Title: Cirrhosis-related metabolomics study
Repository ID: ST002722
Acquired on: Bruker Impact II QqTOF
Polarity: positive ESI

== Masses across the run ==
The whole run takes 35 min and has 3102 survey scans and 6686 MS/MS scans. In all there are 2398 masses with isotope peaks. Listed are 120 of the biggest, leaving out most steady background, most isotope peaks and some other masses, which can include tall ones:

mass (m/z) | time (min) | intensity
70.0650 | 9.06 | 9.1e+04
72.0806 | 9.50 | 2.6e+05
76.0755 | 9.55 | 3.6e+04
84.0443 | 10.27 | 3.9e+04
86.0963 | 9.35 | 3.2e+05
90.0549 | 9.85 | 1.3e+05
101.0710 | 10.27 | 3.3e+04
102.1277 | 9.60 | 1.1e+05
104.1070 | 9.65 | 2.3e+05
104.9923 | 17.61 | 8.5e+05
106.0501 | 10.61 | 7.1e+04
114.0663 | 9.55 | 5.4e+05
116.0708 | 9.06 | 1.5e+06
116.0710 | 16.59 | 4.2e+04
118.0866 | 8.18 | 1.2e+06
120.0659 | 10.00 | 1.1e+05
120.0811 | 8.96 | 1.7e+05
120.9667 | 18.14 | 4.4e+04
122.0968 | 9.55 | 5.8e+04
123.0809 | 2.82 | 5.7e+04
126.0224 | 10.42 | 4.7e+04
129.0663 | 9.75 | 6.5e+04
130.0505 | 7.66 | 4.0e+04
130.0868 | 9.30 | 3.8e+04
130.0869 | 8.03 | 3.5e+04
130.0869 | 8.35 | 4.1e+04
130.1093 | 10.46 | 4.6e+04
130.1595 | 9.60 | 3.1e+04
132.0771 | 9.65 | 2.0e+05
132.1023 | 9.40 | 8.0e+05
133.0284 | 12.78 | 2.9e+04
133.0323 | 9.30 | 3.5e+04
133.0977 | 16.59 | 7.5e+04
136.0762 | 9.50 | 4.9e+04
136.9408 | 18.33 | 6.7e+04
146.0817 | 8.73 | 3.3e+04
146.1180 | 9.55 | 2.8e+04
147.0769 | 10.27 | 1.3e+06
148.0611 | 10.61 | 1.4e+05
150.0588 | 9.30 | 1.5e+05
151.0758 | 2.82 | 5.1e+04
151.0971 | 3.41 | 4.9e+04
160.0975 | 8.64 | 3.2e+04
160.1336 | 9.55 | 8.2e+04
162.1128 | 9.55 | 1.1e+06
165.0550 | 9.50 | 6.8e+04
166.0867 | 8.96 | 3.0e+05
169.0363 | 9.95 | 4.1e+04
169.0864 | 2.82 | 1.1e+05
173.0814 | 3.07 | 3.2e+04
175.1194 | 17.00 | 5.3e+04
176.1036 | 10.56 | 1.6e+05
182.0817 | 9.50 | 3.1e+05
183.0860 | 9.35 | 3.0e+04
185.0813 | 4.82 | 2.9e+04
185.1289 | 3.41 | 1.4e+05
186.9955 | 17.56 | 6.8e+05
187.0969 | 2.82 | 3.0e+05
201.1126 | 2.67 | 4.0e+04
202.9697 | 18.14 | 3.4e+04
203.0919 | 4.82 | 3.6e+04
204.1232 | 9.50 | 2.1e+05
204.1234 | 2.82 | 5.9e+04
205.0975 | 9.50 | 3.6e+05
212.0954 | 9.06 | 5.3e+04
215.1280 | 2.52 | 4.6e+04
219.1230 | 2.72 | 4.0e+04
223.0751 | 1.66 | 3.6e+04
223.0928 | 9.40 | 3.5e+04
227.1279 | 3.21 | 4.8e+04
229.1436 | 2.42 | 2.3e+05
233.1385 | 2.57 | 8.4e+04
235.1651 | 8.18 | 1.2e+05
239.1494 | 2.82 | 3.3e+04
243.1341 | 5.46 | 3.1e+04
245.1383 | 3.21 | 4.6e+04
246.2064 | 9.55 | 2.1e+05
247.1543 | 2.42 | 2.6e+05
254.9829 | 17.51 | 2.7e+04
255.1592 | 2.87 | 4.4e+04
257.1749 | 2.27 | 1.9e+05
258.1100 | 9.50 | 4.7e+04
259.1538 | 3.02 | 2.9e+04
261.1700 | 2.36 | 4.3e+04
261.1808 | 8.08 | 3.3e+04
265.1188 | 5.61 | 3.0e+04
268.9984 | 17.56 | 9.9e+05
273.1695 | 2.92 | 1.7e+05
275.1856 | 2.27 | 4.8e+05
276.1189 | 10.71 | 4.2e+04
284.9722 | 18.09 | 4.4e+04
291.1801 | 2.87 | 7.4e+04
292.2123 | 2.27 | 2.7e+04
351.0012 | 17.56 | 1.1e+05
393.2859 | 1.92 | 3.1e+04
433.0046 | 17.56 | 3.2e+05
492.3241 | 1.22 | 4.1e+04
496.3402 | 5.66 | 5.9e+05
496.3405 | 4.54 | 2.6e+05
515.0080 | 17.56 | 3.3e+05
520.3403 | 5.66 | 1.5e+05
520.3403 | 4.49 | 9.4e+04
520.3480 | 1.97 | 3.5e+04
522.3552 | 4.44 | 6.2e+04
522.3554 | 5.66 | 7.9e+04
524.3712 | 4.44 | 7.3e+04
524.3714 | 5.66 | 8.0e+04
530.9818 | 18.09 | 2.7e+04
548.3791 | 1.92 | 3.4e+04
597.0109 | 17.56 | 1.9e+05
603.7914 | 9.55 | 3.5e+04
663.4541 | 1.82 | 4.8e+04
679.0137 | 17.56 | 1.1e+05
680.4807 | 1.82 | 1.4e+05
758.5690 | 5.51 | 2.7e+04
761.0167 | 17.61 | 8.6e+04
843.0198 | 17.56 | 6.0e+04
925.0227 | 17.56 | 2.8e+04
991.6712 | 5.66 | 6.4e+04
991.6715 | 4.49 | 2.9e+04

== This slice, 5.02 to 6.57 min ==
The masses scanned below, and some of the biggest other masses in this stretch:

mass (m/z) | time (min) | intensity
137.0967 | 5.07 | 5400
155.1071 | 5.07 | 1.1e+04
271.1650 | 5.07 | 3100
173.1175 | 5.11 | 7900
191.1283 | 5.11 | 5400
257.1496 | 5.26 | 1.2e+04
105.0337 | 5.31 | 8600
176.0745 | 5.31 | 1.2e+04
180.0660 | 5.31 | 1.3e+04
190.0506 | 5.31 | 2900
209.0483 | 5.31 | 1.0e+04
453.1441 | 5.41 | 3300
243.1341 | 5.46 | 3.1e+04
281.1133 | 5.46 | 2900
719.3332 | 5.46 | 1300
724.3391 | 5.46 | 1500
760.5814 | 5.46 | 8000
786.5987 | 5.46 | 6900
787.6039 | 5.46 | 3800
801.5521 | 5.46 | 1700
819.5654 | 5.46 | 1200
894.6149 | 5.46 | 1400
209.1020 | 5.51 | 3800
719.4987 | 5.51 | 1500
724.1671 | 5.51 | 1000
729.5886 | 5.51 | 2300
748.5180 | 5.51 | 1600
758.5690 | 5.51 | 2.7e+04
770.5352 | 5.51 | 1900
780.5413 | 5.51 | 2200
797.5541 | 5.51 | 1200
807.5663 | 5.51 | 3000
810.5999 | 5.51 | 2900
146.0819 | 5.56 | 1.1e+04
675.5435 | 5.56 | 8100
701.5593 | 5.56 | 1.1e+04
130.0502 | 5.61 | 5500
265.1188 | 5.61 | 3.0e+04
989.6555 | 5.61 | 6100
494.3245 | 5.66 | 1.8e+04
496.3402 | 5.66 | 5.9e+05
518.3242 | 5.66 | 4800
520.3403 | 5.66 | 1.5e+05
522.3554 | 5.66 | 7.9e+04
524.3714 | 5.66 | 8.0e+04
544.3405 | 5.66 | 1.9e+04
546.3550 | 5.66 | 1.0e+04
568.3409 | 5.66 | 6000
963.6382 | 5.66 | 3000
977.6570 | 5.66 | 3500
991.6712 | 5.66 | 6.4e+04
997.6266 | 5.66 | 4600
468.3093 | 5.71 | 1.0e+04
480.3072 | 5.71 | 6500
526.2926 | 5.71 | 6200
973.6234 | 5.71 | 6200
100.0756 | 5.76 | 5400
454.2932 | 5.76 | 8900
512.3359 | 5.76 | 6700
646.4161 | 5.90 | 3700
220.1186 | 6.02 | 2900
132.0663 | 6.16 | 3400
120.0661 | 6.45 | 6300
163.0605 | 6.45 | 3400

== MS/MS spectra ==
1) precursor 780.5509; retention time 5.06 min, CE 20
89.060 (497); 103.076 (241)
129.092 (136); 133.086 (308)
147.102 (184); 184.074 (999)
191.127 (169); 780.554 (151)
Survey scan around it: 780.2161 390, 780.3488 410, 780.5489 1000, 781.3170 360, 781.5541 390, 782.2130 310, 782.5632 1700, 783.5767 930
The ion is C42H80NNaO8P+. Likely class: Glycerophospholipids. Another ion of the same compound would help confirm this.
Fragment ions:
- 780.554 precursor
- 191.127 C9H19O4+
- 147.102 C7H15O3+
- 129.092 C7H13O2+
- 103.076 C5H11O2+

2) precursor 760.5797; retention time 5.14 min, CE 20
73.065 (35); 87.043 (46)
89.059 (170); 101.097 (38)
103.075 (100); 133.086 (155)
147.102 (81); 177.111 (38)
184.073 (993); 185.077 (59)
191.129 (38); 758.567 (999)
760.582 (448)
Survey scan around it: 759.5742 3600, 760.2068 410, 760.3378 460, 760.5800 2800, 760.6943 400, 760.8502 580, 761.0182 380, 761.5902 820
Tentatively the lipid PC 34:2 (C42H80NO8P, [M+H]+). What was isolated is the M+2 isotope of that ion. The spectrum may be mixed.

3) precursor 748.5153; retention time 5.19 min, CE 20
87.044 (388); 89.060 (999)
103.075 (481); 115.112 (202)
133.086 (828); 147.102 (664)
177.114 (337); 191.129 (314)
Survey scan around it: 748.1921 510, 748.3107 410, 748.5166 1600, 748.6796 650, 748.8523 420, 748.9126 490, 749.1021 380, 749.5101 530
By mass alone: 89.060 C4H9O2+, 87.044 C4H7O2+. Possible markers: 89.060 (polyethylene glycol unit). Ranked ion formulas (unconfirmed): C39H75NO10P+ 0.23. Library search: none. The spectrum may be mixed.

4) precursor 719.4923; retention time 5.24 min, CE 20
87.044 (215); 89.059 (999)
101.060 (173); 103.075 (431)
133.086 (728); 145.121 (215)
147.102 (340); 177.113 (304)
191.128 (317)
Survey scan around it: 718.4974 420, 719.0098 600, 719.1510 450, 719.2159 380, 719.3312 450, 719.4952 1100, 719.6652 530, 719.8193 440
By mass alone: 89.059 C4H9O2+, 87.044 C4H7O2+. Possible markers: 89.059 (polyethylene glycol unit). Formula: undetermined. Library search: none. The spectrum may be mixed.

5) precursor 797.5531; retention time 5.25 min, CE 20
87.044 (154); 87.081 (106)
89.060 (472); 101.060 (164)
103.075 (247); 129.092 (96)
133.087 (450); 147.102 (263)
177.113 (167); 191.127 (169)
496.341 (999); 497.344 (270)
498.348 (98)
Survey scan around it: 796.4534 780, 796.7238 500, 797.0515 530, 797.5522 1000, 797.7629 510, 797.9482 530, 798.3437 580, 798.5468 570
By mass alone: 89.060 C4H9O2+, 87.044 C4H7O2+. Possible markers: 89.060 (polyethylene glycol unit). Formula: undetermined. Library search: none. The spectrum may be mixed.

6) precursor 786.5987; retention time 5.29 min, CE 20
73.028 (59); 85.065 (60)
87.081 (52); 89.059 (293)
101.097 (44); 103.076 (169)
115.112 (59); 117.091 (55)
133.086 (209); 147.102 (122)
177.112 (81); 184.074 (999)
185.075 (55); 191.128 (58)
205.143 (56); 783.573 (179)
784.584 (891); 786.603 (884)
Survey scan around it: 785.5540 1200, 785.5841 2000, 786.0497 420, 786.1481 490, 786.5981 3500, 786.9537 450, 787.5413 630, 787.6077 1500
PC 36:2, C44H84NO8P, [M+H]+; phosphatidylcholine by its class-specific fragments. Sum composition; the individual chains are not resolved.
Fragment ions:
- 786.603 precursor
- 205.143 C10H21O4+
- 191.128 C9H19O4+
- 184.074 C5H15NO4P+
- 147.102 C7H15O3+
- 117.091 C6H13O2+
- 115.112 C7H15O+
- 103.076 C5H11O2+
- 101.097 C6H13O+
- 87.081 C5H11O+
- 85.065 C5H9O+
- 73.028 C3H5O2+

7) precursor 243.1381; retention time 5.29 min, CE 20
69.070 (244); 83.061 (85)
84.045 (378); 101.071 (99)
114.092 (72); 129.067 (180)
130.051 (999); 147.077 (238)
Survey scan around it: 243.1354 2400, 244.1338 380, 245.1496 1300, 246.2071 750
By mass alone: 69.070 C5H9+. Formula: undetermined. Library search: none.

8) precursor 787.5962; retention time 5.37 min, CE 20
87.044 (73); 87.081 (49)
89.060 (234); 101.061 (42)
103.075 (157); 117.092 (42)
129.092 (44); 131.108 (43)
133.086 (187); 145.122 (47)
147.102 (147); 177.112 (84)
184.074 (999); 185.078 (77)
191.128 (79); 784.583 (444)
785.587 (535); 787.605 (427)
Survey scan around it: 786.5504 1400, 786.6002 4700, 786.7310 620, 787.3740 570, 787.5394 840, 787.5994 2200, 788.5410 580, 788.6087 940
By mass alone: 89.060 C4H9O2+, 87.044 C4H7O2+. Possible markers: 89.060 (polyethylene glycol unit). Formula: undetermined. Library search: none. The spectrum may be mixed.

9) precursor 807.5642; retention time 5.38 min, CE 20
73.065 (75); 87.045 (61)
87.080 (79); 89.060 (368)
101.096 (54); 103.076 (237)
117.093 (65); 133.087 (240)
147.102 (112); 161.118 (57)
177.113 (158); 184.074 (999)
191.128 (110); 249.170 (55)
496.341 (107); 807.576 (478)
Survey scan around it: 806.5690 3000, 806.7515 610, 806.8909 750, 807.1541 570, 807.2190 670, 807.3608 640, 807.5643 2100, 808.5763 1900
By mass alone: 117.093 C6H13O2+, 89.060 C4H9O2+, 87.045 C4H7O2+. Possible markers: 89.060 (polyethylene glycol unit). Formula: undetermined. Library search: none. The spectrum may be mixed.

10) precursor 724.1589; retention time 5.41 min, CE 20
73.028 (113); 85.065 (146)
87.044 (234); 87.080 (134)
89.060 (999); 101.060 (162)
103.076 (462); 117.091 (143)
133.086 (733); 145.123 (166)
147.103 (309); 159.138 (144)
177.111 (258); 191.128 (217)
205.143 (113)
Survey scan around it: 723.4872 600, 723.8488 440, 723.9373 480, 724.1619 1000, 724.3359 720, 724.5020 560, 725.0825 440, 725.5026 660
By mass alone: 89.060 C4H9O2+, 87.044 C4H7O2+, 73.028 C3H5O2+. Possible markers: 89.060 (polyethylene glycol unit). Ranked ion formulas (unconfirmed): C27H34NO22+ 0.12. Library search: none. The spectrum may be mixed.

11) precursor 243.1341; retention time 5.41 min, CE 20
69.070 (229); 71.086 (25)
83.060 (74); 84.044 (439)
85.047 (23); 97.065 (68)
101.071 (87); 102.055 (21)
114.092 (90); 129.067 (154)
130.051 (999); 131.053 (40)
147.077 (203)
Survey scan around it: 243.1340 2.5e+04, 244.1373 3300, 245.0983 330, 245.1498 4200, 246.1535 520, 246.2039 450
Likely formula C11H18N2O4 ([M+H]+, ion C11H19N2O4+). Likely class: Carboxylic acids and derivatives.
Fragment ions:
- 147.077 C5H11N2O3+
- 130.051 C5H8NO3+
- 129.067 C5H9N2O2+
- 114.092 C6H12NO+
- 101.071 C4H9N2O+
- 97.065 C6H9O+
- 84.044 C4H6NO+
- 83.060 C4H7N2+
- 69.070 C5H9+

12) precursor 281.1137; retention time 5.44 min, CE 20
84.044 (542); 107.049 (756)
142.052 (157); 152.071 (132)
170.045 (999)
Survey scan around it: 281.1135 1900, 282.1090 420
Likely formula C13H16N2O5 ([M+H]+, ion C13H17N2O5+). Likely class: Carboxylic acids and derivatives.
Chance of each structure for C13H16N2O5 [M+H]+:
- 5-amino-5-oxo-2-[(2-phenoxyacetyl)amino]pentanoic acid, NC(=O)CCC(NC(=O)COc1ccccc1)C(=O)O (in silico): 22%
- not listed: 78%
Fragment ions:
- 170.045 C7H8NO4+
- 152.071 C8H10NO2+
- 142.052 C6H8NO3+
- 107.049 C7H7O+
- 84.044 C4H6NO+

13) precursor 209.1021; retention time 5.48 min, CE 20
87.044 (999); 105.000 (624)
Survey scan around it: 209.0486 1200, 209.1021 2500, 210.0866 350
The ion is C8H17O6+. A better scan would help confirm this.
Fragment ions:
- 87.044 C4H7O2+

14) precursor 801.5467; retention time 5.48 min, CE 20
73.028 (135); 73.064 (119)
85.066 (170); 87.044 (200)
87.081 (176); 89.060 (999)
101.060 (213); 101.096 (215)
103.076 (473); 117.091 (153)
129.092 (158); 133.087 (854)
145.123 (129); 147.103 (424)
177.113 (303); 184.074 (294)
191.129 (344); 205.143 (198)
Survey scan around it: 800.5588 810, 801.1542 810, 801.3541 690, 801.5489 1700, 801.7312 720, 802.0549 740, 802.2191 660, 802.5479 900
By mass alone: 89.060 C4H9O2+, 87.044 C4H7O2+, 73.028 C3H5O2+. Possible markers: 89.060 (polyethylene glycol unit). Formula: undetermined. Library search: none. The spectrum may be mixed.

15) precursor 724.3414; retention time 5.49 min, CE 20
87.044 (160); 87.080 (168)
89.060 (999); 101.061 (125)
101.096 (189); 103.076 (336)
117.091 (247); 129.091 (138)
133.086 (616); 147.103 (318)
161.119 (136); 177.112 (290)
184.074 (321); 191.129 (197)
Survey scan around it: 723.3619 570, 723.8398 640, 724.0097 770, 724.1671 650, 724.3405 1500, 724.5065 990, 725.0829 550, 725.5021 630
By mass alone: 89.060 C4H9O2+, 87.044 C4H7O2+. Possible markers: 89.060 (polyethylene glycol unit). Ranked ion formulas (unconfirmed): C32H54NO17+ 0.39. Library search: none. The spectrum may be mixed.

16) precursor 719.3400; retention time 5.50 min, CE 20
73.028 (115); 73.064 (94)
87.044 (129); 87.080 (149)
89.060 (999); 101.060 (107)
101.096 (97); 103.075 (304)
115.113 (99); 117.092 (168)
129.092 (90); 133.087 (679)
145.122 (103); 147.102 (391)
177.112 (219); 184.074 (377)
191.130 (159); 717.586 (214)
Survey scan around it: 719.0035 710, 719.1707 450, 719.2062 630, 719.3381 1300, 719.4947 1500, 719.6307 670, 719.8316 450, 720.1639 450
By mass alone: 89.060 C4H9O2+, 87.044 C4H7O2+, 73.028 C3H5O2+. Possible markers: 89.060 (polyethylene glycol unit). Formula: undetermined. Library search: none. The spectrum may be mixed.

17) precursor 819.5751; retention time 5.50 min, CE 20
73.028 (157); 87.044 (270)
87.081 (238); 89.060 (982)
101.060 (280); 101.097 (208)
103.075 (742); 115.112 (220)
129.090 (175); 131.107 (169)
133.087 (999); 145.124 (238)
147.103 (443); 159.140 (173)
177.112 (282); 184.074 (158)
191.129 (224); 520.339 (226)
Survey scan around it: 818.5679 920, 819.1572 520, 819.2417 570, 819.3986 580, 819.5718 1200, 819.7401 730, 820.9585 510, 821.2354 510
By mass alone: 89.060 C4H9O2+, 87.044 C4H7O2+, 73.028 C3H5O2+. Possible markers: 89.060 (polyethylene glycol unit). Formula: undetermined. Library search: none. The spectrum may be mixed.

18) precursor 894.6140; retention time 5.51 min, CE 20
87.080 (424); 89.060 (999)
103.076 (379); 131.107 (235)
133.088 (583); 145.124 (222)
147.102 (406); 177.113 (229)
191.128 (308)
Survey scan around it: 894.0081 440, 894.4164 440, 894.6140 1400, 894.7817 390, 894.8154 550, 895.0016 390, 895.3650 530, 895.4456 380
By mass alone: 145.124 C8H17O2+, 89.060 C4H9O2+. Possible markers: 89.060 (polyethylene glycol unit). Formula: undetermined. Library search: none. The spectrum may be mixed.

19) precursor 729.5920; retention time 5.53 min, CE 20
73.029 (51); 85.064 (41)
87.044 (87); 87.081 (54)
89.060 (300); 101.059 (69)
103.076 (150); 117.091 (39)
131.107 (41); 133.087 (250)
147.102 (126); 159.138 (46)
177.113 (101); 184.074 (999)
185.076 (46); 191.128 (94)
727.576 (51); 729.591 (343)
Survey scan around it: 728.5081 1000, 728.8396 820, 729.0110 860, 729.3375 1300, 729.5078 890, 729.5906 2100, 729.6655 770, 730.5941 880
By mass alone: 89.060 C4H9O2+, 87.044 C4H7O2+, 73.029 C3H5O2+. Possible markers: 89.060 (polyethylene glycol unit). Formula: undetermined. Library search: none. The spectrum may be mixed.

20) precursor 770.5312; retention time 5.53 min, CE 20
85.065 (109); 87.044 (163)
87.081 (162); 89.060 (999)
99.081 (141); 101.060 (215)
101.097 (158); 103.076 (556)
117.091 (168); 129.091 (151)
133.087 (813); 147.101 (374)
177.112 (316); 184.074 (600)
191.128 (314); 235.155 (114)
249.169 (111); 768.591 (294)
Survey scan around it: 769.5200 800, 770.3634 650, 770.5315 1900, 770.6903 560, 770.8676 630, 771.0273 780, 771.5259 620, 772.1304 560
By mass alone: 89.060 C4H9O2+, 87.044 C4H7O2+. Possible markers: 89.060 (polyethylene glycol unit). Formula: undetermined. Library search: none. The spectrum may be mixed.

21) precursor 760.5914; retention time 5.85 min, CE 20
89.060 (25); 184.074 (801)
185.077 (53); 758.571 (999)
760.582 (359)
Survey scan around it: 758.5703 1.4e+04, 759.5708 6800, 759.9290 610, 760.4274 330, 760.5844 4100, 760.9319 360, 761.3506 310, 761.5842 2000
The ion is C42H83NO8P+.

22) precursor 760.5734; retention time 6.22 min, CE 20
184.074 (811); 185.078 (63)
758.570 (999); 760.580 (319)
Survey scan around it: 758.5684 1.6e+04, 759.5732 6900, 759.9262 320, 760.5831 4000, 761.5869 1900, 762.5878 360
Tentatively the lipid PC 34:2 (C42H80NO8P, [M+H]+). What was isolated is the M+2 isotope of that ion.

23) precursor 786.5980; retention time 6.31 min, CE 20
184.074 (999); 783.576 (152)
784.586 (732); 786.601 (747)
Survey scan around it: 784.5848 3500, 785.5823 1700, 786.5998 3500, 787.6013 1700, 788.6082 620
Tentatively the lipid PC 36:3 (C44H82NO8P, [M+H]+). What was isolated is the M+2 isotope of that ion.

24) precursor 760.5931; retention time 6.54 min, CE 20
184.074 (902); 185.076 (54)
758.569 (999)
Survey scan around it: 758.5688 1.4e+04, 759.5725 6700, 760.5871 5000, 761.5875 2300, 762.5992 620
The ion is C42H83NO8P+.

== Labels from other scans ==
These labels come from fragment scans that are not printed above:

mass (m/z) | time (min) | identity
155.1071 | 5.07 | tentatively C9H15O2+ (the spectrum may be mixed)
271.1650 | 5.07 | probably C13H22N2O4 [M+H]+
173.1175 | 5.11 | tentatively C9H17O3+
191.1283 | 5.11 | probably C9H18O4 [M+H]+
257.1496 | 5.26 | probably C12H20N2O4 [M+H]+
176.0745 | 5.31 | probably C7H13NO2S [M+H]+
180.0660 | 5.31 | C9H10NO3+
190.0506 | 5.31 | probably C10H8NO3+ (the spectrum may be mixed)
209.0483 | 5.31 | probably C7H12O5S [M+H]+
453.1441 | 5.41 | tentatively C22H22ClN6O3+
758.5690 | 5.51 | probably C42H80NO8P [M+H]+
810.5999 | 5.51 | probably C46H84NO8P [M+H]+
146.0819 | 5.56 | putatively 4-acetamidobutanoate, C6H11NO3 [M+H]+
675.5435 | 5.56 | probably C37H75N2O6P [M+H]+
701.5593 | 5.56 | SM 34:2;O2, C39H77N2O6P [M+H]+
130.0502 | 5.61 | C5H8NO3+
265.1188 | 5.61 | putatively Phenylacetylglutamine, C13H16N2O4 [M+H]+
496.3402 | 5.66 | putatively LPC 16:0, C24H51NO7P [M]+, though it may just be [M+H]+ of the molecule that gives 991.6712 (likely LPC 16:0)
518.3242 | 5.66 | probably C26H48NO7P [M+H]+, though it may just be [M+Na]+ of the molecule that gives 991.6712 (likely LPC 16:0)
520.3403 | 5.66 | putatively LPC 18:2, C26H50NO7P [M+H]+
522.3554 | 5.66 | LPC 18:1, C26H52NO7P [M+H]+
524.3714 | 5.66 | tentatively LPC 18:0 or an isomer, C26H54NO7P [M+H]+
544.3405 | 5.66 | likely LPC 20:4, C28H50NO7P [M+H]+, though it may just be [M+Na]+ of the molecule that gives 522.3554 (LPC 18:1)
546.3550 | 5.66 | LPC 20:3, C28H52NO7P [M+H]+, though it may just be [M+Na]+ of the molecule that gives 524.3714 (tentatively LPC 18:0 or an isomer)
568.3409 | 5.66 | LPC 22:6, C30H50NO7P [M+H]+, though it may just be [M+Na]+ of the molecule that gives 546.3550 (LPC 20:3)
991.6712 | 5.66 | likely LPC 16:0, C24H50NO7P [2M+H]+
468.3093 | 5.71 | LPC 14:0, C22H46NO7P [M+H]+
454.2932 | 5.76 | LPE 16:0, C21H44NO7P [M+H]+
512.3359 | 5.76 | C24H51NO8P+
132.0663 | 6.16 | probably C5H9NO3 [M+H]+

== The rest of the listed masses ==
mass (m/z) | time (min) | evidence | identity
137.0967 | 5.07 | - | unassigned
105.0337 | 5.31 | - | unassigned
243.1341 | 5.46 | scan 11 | probably C11H18N2O4 [M+H]+
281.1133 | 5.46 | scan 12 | probably C13H16N2O5 [M+H]+
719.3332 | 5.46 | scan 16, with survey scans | probably an isotope peak of 719.0055
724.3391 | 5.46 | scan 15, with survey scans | probably an isotope peak of 723.9977
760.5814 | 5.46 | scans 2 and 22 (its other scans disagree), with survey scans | probably an isotope peak of 758.5690
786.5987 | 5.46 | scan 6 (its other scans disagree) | PC 36:2, C44H84NO8P [M+H]+
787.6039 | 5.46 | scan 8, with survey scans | probably an isotope peak of 786.5987
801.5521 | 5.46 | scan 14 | unassigned
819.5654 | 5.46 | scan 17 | unassigned
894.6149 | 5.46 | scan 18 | unassigned
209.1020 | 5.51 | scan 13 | probably C8H17O6+
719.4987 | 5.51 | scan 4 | unassigned
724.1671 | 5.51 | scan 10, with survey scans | probably an isotope peak of 723.5029
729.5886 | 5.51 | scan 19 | unassigned
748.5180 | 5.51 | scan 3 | unassigned
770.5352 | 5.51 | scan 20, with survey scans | probably an isotope peak of 770.2084
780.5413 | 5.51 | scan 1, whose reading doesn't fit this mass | unassigned
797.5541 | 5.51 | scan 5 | unassigned
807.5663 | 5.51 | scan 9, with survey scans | probably an isotope peak of 806.5671
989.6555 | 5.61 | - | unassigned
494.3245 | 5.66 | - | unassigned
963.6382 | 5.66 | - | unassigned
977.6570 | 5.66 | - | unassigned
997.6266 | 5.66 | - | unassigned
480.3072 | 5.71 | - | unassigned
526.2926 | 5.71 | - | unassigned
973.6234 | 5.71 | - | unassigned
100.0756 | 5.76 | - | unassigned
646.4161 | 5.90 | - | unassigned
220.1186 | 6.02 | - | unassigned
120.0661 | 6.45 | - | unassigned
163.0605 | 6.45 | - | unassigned